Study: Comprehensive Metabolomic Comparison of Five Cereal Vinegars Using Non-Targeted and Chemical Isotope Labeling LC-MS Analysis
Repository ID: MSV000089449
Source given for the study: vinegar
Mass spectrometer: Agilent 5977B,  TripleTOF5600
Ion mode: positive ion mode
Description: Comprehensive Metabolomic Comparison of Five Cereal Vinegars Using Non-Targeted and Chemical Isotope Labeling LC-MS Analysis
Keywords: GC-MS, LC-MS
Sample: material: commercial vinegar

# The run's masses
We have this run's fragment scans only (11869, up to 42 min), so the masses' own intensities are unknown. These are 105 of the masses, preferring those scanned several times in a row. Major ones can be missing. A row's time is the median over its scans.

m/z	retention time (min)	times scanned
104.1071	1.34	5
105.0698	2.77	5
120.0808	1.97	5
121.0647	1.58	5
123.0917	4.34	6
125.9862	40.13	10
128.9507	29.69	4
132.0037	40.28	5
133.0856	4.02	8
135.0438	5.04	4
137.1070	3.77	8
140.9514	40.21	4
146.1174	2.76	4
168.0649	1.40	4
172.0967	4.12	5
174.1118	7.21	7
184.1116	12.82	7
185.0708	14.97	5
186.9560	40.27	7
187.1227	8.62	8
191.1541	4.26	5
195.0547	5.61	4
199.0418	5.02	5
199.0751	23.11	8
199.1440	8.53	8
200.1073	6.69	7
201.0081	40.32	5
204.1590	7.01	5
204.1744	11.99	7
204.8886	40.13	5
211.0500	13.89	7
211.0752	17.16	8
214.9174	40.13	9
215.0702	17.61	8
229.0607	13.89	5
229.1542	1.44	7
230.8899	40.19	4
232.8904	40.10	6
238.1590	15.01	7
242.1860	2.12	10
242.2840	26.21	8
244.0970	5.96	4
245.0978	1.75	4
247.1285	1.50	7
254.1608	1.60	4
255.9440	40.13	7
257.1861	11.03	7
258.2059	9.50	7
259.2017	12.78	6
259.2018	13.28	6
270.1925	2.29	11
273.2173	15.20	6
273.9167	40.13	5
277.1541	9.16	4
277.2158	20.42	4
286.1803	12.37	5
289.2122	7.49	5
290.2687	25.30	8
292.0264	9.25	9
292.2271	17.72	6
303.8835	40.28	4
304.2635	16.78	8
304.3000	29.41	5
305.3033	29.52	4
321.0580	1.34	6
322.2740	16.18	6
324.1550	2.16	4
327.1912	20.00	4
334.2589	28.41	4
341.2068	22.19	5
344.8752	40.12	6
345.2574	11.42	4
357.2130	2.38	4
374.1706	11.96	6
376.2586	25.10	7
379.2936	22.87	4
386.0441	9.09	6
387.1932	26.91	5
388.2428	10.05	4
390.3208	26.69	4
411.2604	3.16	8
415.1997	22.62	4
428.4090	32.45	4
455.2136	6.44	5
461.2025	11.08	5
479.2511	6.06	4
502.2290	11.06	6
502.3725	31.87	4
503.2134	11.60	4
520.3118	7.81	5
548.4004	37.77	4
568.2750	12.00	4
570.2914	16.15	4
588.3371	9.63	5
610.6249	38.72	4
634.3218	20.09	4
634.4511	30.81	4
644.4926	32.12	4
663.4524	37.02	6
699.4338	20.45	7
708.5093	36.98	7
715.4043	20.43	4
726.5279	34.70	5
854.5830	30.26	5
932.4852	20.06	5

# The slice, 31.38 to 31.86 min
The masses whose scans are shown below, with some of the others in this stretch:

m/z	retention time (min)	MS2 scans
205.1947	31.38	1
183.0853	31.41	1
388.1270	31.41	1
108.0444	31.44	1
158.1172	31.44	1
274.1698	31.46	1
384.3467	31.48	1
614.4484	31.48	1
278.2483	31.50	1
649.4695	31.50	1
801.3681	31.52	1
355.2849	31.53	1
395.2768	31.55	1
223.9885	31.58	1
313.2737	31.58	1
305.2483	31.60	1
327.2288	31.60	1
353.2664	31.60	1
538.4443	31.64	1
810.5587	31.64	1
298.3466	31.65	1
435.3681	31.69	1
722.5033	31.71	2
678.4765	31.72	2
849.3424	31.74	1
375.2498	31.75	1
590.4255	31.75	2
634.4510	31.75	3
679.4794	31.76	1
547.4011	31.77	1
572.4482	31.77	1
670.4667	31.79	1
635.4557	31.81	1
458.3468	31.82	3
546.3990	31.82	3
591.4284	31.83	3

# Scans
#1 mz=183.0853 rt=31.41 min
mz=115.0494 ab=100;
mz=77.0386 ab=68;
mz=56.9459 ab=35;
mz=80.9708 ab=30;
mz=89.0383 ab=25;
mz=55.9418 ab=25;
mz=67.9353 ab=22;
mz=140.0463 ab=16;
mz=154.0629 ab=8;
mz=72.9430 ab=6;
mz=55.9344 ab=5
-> By mass alone: 115.0494 C4H7N2O2+, 77.0386 C6H5+.

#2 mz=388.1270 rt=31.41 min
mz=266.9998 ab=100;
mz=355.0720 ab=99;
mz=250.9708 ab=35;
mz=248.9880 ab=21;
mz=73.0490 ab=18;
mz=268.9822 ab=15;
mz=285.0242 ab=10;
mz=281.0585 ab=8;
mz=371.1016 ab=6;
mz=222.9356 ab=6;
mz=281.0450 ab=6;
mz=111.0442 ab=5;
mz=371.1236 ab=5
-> Reads as siloxane background ion.

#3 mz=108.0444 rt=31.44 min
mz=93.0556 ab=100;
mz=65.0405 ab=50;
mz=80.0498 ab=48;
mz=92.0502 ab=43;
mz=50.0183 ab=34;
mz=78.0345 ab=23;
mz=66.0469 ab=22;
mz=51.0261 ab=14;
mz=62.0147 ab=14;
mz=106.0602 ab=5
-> C6H6NO+; most likely C6H5NO as [M+H]+. No structure assigned. Much of the strong signal is not assigned to this ion.

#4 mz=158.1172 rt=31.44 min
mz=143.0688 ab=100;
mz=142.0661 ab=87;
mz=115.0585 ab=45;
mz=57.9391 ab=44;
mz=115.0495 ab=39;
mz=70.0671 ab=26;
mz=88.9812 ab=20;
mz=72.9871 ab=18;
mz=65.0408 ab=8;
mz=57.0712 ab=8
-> By mass alone: 57.0712 C4H9+.

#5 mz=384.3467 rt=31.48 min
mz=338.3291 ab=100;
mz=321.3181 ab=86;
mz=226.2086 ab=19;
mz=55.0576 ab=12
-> Best ion formula, uncertain: C23H46NO3+. Much of the strong signal is not assigned to this ion.

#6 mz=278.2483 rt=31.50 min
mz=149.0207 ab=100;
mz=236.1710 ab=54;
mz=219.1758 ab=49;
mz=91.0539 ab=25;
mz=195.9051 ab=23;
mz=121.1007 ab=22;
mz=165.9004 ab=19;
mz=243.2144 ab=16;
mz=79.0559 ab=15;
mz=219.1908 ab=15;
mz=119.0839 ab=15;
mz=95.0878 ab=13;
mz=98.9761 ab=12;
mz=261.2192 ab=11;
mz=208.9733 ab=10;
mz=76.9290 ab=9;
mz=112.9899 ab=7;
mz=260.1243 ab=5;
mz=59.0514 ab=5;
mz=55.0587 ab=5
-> Mass differences fit C3H9N to 219.1758. By mass alone: 91.0539 C7H7+. Often a marker: 91.0539 (benzyl or tropylium); isomers are possible.

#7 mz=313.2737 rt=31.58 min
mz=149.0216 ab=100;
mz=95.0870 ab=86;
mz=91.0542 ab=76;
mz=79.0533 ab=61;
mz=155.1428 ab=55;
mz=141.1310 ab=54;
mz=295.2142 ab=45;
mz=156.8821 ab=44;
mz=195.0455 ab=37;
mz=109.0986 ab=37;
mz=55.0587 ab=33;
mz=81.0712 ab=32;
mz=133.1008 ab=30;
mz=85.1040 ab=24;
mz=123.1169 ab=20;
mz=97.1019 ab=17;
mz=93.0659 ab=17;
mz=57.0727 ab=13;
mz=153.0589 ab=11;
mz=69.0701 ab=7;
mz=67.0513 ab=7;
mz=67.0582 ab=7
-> Best ion formula, uncertain: C19H37O3+.

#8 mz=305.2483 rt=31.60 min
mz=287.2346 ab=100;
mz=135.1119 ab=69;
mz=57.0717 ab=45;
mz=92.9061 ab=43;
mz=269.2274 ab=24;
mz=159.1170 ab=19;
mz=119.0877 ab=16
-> Best ion formula, uncertain: C20H33O2+. This spectrum alone may not be enough to confirm it.

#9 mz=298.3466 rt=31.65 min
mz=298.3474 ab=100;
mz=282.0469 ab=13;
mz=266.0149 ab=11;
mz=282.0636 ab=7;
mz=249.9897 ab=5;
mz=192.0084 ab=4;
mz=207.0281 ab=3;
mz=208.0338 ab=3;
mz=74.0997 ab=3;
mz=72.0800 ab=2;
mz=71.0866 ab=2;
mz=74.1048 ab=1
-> Best ion formula, uncertain: C20H44N+.

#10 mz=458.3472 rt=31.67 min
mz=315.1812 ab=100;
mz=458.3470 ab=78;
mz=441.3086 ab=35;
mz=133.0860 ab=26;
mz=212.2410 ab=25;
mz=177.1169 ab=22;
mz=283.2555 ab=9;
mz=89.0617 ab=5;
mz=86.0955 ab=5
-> Best ion formula, uncertain: C25H48NO6+. A better scan would help confirm this.
Peaks:
  315.1812 C16H27O6+
  458.3470 precursor

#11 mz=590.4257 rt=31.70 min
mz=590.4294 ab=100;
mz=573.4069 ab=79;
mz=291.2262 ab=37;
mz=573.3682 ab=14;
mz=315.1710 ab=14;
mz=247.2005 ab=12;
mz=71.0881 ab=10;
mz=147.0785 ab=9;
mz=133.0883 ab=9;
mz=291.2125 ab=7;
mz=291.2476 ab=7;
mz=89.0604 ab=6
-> Best ion formula, uncertain: C31H60NO9+. A better scan would help confirm this.

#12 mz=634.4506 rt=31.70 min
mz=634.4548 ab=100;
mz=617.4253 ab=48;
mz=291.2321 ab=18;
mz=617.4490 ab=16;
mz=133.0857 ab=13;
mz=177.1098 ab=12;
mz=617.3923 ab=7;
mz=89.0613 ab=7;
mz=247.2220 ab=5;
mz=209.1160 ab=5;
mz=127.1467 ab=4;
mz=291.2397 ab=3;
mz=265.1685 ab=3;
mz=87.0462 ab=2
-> Ion formula C33H64NO10+; adduct and structure open. Likely class: Phenol ethers. A better scan would help confirm this.
Peaks:
  133.0857 C6H13O3+
  209.1160 C12H17O3+
  291.2321 C19H31O2+
  617.4253 C33H61O10+ (NH3 lost)
  634.4548 precursor

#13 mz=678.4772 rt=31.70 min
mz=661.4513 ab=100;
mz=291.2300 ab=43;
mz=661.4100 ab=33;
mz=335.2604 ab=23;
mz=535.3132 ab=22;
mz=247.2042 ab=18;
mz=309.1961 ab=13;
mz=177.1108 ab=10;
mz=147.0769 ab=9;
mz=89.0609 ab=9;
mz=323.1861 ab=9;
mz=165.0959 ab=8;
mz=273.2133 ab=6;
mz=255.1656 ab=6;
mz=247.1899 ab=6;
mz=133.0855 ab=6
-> Ion formula C35H68NO11+; adduct and structure open.
Peaks:
  89.0609 C4H9O2+
  133.0855 C6H13O3+
  177.1108 C8H17O4+
  247.1899 C13H27O4+
  247.2042 C17H27O+
  291.2300 C19H31O2+
  323.1861 C18H27O5+
  535.3132 C26H47O11+
  661.4513 C35H65O11+ (NH3 lost)

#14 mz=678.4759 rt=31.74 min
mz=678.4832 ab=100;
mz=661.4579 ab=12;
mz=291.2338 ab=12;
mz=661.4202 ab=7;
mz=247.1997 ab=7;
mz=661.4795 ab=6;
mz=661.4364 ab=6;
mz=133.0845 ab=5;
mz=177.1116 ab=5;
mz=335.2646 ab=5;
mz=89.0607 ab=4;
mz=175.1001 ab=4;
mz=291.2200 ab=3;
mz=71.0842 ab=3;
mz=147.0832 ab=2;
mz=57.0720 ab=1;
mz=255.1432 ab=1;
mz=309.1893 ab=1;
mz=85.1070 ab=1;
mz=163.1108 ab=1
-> Best ion formula, uncertain: C35H68NO11+. Likely class: Phenol ethers.
Peaks:
  89.0607 C4H9O2+
  163.1108 C11H15O+
  177.1116 C8H17O4+
  255.1432 C10H23O7+
  291.2338 C19H31O2+
  309.1893 C14H29O7+
  661.4579 C35H65O11+ (NH3 lost)
  678.4832 precursor

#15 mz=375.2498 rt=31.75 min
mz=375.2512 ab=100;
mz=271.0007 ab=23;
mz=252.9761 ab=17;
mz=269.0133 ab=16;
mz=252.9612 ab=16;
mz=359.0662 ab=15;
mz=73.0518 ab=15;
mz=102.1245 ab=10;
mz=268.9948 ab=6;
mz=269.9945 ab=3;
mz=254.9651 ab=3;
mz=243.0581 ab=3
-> Best ion formula, uncertain: C21H36NaO4+. Another ion of the same compound would help confirm this. Much of the strong signal is not assigned to this ion.

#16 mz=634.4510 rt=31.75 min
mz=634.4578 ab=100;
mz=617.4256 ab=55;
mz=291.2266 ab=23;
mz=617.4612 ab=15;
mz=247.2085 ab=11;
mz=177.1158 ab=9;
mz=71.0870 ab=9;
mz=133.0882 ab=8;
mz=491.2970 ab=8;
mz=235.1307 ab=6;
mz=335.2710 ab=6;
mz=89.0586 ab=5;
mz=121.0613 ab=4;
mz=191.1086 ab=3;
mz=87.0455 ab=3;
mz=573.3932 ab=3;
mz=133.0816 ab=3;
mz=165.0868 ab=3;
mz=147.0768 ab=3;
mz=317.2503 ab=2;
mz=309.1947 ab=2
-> [M+NH4]+ of C33H60O10; best candidate, uncertain: Nonoxynol-9, CCCCCCCCCc1ccc(OCCOCCOCCOCCOCCOCCOCCOCCOCCO)cc1. A better scan would help confirm this.
Structure candidates for C33H60O10 [M+NH4]+, most likely first:
  0.61 Nonoxynol-9, CCCCCCCCCc1ccc(OCCOCCOCCOCCOCCOCCOCCOCCOCCO)cc1
  0.06 CCC(C)CCC(CC)c1ccc(OCCOCCOCCOCCOCCOCCOCCOCCOCCO)cc1
  0.06 CCC(C)CC(C)(CC)c1ccc(OCCOCCOCCOCCOCCOCCOCCOCCOCCO)cc1
  0.03 CCCCCCC(C)(C)c1ccc(OCCOCCOCCOCCOCCOCCOCCOCCOCCO)cc1
  0.24 other
Peaks:
  89.0586 C4H9O2+
  317.2503 C21H33O2+
  335.2710 C25H35+
  617.4256 C33H61O10+ (NH3 lost)
  634.4578 precursor

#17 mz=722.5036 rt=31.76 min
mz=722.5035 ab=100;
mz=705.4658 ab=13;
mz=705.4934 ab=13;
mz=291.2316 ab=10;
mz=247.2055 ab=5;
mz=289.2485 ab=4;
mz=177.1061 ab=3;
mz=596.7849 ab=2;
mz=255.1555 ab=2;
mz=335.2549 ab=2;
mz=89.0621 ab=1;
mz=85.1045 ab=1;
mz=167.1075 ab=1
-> Best ion formula, uncertain: C37H72NO12+. A better scan would help confirm this.

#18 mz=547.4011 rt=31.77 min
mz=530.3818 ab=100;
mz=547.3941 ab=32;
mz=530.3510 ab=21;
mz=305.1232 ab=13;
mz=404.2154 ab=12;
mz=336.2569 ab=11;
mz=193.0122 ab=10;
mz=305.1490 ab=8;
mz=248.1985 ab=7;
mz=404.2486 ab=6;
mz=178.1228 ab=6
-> C29H56NO8+; most likely C29H52O8 as [M+NH4]+. No structure assigned. What was isolated is the M+1 isotope of that ion.

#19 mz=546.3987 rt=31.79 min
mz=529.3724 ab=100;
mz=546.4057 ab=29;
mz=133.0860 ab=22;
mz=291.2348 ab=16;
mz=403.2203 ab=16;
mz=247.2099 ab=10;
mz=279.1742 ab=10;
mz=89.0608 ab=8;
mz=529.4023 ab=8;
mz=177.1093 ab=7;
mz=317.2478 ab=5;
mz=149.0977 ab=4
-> C29H56NO8+; most likely C29H52O8 as [M+NH4]+. No structure assigned. Likely class: Benzene and substituted derivatives.
Structure candidates for C29H52O8 [M+NH4]+, most likely first:
  0.31 CCCCCCC(C)(C)c1ccc(OCCOCCOCCOCCOCCOCCOCCO)cc1
  0.15 CCCCCCCCCc1ccc(OCCOCCOCCOCCOCCOCCOCCO)cc1
  0.05 CCC(C)CCC(CC)c1ccc(OCCOCCOCCOCCOCCOCCOCCO)cc1
  0.04 CC(C)CCCCCCc1ccc(OCCOCCOCCOCCOCCOCCOCCO)cc1
  0.45 other
Peaks:
  279.1742 C20H23O+
  529.3724 C29H53O8+ (NH3 lost)
  546.4057 precursor

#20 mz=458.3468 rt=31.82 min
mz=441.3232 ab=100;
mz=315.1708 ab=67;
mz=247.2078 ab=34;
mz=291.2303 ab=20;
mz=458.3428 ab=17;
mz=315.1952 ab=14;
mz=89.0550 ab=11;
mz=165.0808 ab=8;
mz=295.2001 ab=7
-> Best ion formula, uncertain: C25H48NO6+. A better scan would help confirm this.
Structure candidates for C25H44O6 [M+NH4]+, most likely first:
  0.22 CCCCCCCCCc1ccc(OCCOCCOCCOCCOCCO)cc1
  0.78 other
Peaks:
  247.2078 C17H27O+
  441.3232 C25H45O6+ (NH3 lost)
  458.3428 precursor

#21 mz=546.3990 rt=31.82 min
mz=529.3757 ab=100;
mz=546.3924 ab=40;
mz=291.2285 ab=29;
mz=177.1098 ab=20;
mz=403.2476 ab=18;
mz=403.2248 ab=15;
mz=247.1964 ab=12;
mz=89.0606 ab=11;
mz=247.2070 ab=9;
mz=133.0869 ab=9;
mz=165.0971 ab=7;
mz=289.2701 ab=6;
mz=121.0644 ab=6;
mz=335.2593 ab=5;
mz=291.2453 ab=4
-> Tentatively CCCCCCCCCc1ccc(OCCOCCOCCOCCOCCOCCOCCO)cc1 or a related isomer (C29H52O8, [M+NH4]+). A better scan would help confirm this.
Structure candidates for C29H52O8 [M+NH4]+, most likely first:
  0.31 CCCCCCCCCc1ccc(OCCOCCOCCOCCOCCOCCOCCO)cc1
  0.14 CCCCCCC(C)(C)c1ccc(OCCOCCOCCOCCOCCOCCOCCO)cc1
  0.03 CCC(C)CCC(CC)c1ccc(OCCOCCOCCOCCOCCOCCOCCO)cc1
  0.52 other
Peaks:
  121.0644 C8H9O+
  247.2070 C17H27O+
  529.3757 C29H53O8+ (NH3 lost)

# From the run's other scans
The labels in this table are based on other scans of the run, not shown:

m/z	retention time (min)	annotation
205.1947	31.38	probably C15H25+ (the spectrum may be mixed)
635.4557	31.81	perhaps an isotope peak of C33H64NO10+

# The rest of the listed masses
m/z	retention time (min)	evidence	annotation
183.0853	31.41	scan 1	unlabelled
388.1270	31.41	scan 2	probably a siloxane background ion
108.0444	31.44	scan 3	probably C6H5NO [M+H]+ (the spectrum may be mixed)
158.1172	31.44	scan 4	unlabelled
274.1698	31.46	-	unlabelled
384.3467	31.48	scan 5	tentatively C23H46NO3+ (the spectrum may be mixed)
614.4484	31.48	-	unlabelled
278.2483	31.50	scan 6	unlabelled
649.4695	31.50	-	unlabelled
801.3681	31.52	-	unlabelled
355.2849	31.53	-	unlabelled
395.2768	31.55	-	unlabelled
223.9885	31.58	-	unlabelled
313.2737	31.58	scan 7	tentatively C19H37O3+
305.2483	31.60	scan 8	tentatively C20H33O2+
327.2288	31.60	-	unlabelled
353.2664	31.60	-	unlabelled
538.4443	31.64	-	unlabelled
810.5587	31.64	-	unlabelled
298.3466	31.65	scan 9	tentatively C20H44N+
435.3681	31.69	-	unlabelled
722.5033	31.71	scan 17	tentatively C37H72NO12+, in a PEG-type series, so probably a contaminant
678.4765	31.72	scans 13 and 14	C35H68NO11+, in a PEG-type series, so probably a contaminant
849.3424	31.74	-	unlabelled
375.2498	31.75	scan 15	tentatively C21H36NaO4+ (the spectrum may be mixed)
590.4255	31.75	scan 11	tentatively C31H60NO9+, in a PEG-type series, so probably a contaminant
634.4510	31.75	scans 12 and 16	tentatively Nonoxynol-9, C33H60O10 [M+NH4]+, usually a lab contaminant
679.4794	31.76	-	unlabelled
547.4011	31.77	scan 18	perhaps an isotope peak of C29H56NO8+
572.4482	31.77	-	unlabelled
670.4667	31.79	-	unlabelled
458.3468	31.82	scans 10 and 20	tentatively C25H48NO6+, in a PEG-type series, so probably a contaminant
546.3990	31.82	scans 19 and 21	tentatively CCCCCCCCCc1ccc(OCCOCCOCCOCCOCCOCCOCCO)cc1 or an isomer, C29H52O8 [M+NH4]+, usually a lab contaminant
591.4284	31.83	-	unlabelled